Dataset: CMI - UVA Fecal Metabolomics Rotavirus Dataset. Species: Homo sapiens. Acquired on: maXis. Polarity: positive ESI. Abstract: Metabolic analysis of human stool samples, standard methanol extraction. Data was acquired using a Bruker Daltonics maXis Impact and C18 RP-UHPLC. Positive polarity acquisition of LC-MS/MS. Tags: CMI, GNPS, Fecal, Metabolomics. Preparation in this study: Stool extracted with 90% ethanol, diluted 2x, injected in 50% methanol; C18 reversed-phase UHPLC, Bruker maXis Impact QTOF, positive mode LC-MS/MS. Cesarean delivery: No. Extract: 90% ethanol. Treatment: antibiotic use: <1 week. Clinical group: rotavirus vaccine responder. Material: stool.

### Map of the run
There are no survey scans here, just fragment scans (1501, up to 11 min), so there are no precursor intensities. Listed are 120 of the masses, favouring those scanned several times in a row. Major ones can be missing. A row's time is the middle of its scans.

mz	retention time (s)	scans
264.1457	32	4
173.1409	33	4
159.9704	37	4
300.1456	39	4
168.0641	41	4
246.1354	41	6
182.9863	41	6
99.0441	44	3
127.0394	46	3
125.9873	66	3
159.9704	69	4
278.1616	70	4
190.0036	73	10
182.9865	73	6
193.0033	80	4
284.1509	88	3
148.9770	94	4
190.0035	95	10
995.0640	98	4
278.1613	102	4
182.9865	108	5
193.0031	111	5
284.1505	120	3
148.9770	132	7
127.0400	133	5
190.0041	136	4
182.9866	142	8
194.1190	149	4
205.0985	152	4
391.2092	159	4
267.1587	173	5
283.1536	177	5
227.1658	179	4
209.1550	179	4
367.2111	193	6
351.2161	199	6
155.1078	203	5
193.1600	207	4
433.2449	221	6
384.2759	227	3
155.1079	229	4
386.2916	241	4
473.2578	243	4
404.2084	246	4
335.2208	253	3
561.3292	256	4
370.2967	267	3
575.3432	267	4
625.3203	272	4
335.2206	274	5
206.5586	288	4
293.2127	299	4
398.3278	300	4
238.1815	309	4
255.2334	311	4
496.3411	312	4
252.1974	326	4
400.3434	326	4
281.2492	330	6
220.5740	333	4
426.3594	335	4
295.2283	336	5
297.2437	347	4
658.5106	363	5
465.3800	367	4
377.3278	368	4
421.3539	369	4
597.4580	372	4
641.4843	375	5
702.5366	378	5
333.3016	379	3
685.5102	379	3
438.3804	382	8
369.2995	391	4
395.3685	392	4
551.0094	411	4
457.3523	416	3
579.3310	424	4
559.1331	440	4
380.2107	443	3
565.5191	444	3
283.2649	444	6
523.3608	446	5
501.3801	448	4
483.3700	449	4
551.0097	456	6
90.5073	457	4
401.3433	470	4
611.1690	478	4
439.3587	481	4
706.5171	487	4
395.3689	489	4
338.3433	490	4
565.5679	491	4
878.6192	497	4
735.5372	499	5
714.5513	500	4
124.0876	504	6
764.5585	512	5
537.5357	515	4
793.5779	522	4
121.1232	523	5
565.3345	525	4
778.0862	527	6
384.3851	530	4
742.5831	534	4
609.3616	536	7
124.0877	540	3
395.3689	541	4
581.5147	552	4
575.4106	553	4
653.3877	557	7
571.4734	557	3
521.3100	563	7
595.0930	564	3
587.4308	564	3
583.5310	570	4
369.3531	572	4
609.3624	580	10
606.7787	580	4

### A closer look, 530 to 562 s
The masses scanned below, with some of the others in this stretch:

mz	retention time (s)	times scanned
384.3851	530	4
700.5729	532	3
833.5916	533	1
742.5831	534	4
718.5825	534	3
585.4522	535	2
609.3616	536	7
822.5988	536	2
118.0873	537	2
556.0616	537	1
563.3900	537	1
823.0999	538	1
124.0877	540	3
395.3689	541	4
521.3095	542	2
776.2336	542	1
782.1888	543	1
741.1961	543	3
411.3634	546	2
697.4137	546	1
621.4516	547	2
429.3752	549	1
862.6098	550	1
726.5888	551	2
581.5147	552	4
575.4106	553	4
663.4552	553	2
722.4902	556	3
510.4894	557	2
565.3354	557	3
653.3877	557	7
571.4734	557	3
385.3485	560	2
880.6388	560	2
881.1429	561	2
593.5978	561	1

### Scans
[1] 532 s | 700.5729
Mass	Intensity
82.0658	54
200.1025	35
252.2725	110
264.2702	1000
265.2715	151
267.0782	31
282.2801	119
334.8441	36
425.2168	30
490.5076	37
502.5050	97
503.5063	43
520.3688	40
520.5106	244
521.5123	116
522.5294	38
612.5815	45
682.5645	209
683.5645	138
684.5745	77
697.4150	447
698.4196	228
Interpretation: Lipid: HexCer 18:1;O2/16:0 (C40H77NO8, [M+H]+).
Assigned peaks: 82.0658 = C5H8N+ | 264.2702 = C18H34N+ | 282.2801 = C18H36NO+ | 520.5106 = C34H66NO2+ | 682.5645 = C40H76NO7+ loss of H2O

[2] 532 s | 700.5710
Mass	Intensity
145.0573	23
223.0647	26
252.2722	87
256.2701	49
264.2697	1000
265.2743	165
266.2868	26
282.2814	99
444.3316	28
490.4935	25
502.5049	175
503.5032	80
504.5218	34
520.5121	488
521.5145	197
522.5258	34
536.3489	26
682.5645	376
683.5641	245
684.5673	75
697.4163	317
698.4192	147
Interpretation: HexCer 18:1;O2/16:0, C40H77NO8, [M+H]+; hexosylceramide by its class-specific fragments.
Assigned peaks: 264.2697 = C18H34N+ | 282.2814 = C18H36NO+ | 520.5121 = C34H66NO2+ | 682.5645 = C40H76NO7+ loss of H2O

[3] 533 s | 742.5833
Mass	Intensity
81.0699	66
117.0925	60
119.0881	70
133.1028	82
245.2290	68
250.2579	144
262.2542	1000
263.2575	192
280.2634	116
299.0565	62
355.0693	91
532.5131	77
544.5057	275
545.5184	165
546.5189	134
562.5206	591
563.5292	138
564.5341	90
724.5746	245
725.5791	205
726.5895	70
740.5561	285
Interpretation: Ion C42H80NO9+, likely [M+H]+ of C42H79NO9; structure open. Confidence 0.95. Likely class: Sphingolipids.
Assigned peaks: 81.0699 = C6H9+ | 117.0925 = C6H13O2+ | 133.1028 = C10H13+ | 245.2290 = C18H29+ | 262.2542 = C18H32N+ | 532.5131 = C35H66NO2+ | 544.5057 = C40H64+• | 545.5184 = C33H69O5+ | 546.5189 = C40H66+• | 562.5206 = C36H68NO3+ | 724.5746 = C42H78NO8+ loss of H2O

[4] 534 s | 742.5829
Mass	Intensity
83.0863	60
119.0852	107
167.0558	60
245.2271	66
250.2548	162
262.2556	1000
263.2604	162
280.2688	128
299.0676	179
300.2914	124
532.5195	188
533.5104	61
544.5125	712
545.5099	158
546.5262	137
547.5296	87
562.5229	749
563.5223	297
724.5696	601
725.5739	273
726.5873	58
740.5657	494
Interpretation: Ion C42H80NO9+, likely [M+H]+ of C42H79NO9; structure open. Confidence 0.96. Likely class: Sphingolipids.
Assigned peaks: 83.0863 = C6H11+ | 167.0558 = C5H11O6+ | 245.2271 = C18H29+ | 250.2548 = C17H32N+ | 262.2556 = C18H32N+ | 300.2914 = C18H38NO2+ | 533.5104 = C39H65+ | 544.5125 = C36H66NO2+ | 545.5099 = C40H65+ | 546.5262 = C36H68NO2+ | 547.5296 = C40H67+ | 562.5229 = C36H68NO3+ | 563.5223 = C40H67O+

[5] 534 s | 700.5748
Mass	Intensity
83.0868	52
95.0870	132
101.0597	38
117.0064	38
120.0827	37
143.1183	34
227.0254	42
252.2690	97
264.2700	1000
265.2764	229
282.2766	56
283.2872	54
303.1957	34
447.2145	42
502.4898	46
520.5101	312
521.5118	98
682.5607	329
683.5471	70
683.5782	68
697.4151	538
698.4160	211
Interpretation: Lipid: HexCer 18:1;O2/16:0 (C40H77NO8, [M+H]+).
Assigned peaks: 83.0868 = C6H11+ | 95.0870 = C7H11+ | 252.2690 = C17H34N+ | 264.2700 = C18H34N+ | 520.5101 = C34H66NO2+ | 683.5471 = C40H75O8+ loss of NH3

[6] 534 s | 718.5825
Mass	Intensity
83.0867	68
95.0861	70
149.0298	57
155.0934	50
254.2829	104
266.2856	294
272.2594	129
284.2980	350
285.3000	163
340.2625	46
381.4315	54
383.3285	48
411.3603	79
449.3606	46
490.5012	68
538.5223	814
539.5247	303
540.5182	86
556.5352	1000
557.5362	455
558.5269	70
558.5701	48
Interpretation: Tentatively the lipid HexCer 34:0;O3 (C40H79NO9, [M+H]+). Confidence 0.55.
Assigned peaks: 83.0867 = C6H11+ | 95.0861 = C7H11+ | 266.2856 = C18H36N+ | 272.2594 = C16H34NO2+ | 284.2980 = C18H38NO+ | 490.5012 = C33H64NO+ | 538.5223 = C34H68NO3+ | 540.5182 = C37H66NO+ | 556.5352 = C34H70NO4+ | 558.5269 = C37H68NO2+

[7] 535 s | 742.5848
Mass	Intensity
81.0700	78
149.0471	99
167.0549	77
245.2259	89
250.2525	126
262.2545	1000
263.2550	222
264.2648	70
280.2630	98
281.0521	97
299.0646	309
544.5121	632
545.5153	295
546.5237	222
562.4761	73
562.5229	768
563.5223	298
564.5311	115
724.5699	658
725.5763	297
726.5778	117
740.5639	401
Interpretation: Ion C42H80NO9+, likely [M+H]+ of C42H79NO9; structure open. Confidence 0.97. Likely class: Sphingolipids.
Assigned peaks: 81.0700 = C6H9+ | 262.2545 = C18H32N+ | 544.5121 = C36H66NO2+ | 562.5229 = C36H68NO3+ | 563.5223 = C40H67O+ | 564.5311 = C40H68O+•

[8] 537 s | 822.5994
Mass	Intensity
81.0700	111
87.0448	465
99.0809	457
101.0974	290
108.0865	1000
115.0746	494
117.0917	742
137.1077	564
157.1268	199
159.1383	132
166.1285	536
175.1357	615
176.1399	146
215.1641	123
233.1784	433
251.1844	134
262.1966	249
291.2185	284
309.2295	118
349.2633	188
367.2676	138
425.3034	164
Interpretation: Fragments with one fitting formula: 137.1077 C8H13N2+, 101.0974 C6H13O+, 87.0448 C4H7O2+, 81.0700 C6H9+. No formula scored well. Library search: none.

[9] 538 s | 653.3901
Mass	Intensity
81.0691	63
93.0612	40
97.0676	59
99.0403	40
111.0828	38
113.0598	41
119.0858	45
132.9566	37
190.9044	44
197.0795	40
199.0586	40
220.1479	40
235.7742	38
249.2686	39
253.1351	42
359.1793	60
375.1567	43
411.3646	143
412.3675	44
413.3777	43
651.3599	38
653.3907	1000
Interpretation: Fragments with one fitting formula: 119.0858 C9H11+. No formula scored well. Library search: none.

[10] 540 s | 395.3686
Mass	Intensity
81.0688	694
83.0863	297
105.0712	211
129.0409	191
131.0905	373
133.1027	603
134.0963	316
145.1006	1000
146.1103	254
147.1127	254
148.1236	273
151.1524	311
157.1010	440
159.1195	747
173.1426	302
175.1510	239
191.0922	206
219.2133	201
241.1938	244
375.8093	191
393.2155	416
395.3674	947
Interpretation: Tentative composition C29H47+. A better scan would help confirm this. Some main peaks are unassigned, so the spectrum may be mixed.

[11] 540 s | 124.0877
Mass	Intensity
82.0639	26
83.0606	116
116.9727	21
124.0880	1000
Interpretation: Composition C6H10N3+; not identified further. Confidence 0.99.
Assigned peaks: 83.0606 = C4H7N2+ loss of C2H3N | 124.0880 = C6H10N3+ precursor

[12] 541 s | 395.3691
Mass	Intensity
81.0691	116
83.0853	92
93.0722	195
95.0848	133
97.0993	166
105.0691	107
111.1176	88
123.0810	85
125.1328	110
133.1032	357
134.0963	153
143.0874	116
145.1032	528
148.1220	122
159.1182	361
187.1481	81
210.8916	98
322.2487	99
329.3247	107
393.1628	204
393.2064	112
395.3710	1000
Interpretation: Tentative composition C29H47+.

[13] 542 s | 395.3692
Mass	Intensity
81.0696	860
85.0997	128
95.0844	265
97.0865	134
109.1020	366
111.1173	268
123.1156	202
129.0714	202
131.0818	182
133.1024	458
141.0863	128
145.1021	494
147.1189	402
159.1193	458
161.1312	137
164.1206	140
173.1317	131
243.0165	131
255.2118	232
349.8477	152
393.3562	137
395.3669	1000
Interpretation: Tentative composition C29H47+.

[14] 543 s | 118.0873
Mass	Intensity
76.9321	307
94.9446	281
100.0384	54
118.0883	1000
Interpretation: Tentative composition C5H12NO2+. A better scan would help confirm this.

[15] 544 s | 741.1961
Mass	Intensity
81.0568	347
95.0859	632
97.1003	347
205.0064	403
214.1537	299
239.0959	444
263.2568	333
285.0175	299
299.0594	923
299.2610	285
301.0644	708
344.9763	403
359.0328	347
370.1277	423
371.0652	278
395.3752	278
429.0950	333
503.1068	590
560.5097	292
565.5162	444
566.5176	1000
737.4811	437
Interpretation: Likely siloxane background ion. A better scan would help confirm this. Confidence 0.93.

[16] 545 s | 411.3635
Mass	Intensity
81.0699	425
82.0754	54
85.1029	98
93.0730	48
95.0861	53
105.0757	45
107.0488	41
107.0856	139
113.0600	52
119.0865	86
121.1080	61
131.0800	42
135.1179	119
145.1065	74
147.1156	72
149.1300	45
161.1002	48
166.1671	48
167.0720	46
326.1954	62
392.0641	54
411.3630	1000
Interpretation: Tentative composition C29H47O+. Confidence 0.83. Likely class: Steroids and steroid derivatives.
Assigned peaks: 81.0699 = C6H9+ | 95.0861 = C7H11+ | 107.0488 = C7H7O+ | 107.0856 = C8H11+ | 119.0865 = C9H11+ | 135.1179 = C10H15+ | 411.3630 = C29H47O+ precursor

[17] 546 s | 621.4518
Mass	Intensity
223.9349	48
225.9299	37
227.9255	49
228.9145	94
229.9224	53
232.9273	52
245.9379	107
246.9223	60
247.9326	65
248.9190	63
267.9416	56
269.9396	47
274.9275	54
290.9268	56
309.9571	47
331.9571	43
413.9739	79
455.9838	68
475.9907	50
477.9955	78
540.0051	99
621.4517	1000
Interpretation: Tentative composition C38H62NaO5+. Another ion of the same compound would help confirm this.

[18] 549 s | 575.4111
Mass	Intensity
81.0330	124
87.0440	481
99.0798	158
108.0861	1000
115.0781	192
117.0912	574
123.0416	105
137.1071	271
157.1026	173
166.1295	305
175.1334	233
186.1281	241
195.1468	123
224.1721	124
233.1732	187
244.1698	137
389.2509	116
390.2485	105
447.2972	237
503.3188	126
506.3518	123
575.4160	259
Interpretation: Fragments with one fitting formula: 157.1026 C12H13+, 87.0440 C4H7O2+. No formula scored well. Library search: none.

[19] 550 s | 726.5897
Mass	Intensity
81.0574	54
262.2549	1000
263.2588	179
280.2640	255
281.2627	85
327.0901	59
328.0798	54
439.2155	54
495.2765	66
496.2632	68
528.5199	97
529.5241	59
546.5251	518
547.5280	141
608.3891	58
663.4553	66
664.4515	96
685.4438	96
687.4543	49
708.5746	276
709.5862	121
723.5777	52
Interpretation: Tentatively the lipid HexCer 36:2;O2 (C42H79NO8, [M+H]+). Confidence 0.61.
Assigned peaks: 262.2549 = C18H32N+ | 280.2640 = C18H34NO+ | 528.5199 = C36H66NO+ | 529.5241 = C33H69O4+ | 546.5251 = C36H68NO2+ | 709.5862 = C42H79NO7+•

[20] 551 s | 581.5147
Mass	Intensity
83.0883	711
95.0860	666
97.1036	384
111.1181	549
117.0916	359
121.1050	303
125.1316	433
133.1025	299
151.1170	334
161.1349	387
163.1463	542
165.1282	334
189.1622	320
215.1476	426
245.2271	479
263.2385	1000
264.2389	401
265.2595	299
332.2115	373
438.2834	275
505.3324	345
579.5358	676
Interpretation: Tentative composition C36H69O5+.

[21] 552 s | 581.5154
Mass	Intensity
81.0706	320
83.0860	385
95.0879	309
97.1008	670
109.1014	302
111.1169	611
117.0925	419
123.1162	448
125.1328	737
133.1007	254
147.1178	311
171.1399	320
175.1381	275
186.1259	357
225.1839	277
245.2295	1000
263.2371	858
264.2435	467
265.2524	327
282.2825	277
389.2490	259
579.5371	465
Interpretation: Tentative composition C36H69O5+. A better scan would help confirm this.

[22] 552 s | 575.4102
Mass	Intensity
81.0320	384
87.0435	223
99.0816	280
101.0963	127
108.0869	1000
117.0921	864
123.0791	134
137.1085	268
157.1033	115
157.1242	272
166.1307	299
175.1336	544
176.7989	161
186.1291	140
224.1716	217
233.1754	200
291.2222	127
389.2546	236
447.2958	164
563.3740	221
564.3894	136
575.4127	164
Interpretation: Fragments with one fitting formula: 137.1085 C8H13N2+, 117.0921 C6H13O2+, 99.0816 C6H11O+. No formula scored well. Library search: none.

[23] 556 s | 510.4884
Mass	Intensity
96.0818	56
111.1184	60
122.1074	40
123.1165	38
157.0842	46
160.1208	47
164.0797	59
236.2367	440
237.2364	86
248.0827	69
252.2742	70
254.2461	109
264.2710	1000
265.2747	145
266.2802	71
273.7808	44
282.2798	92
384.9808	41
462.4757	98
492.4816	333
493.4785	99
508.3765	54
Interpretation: [M+H]+ of Cer 32:1;O2, C32H63NO3 (rule-based lipid annotation).
Assigned peaks: 96.0818 = C6H10N+ | 111.1184 = C8H15+ | 264.2710 = C18H34N+ | 282.2798 = C18H36NO+ | 492.4816 = C32H62NO2+ loss of H2O

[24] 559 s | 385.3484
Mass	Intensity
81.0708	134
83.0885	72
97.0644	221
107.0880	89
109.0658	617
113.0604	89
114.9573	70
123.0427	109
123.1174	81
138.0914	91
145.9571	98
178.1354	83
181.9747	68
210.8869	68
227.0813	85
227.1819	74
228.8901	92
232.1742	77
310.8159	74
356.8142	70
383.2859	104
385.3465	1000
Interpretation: Tentative composition C27H45O+.

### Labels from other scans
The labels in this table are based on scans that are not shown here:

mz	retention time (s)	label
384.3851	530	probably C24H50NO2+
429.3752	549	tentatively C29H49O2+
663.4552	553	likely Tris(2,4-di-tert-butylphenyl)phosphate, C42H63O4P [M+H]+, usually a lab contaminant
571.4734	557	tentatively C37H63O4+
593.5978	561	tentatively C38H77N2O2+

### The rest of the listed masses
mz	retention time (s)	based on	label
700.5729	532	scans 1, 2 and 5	HexCer 18:1;O2/16:0, C40H77NO8 [M+H]+
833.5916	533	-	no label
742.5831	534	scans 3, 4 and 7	probably C42H79NO9 [M+H]+
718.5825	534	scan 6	tentatively HexCer 34:0;O3, C40H79NO9 [M+H]+
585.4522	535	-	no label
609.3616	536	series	probably a PEG-type polymer or detergent, one of a series with steps of C2H4O
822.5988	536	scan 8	no label
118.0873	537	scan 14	tentatively C5H12NO2+
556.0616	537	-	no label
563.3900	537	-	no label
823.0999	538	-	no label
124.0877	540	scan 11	C6H10N3+
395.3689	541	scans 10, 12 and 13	tentatively C29H47+ (the spectrum may be mixed)
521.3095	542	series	probably a PEG-type polymer or detergent, one of a series with steps of C2H4O
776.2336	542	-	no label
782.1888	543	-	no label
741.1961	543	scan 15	probably a siloxane background ion
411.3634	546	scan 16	tentatively C29H47O+
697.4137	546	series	probably a PEG-type polymer or detergent, one of a series with steps of C2H4O
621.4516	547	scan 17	tentatively C38H62NaO5+
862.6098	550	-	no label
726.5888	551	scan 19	tentatively HexCer 36:2;O2, C42H79NO8 [M+H]+
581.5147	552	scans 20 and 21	tentatively C36H69O5+
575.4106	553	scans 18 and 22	no label
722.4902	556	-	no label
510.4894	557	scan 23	Cer 32:1;O2, C32H63NO3 [M+H]+
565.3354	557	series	probably a PEG-type polymer or detergent, one of a series with steps of C2H4O
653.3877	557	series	probably a PEG-type polymer or detergent, one of a series with steps of C2H4O
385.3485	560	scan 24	tentatively C27H45O+
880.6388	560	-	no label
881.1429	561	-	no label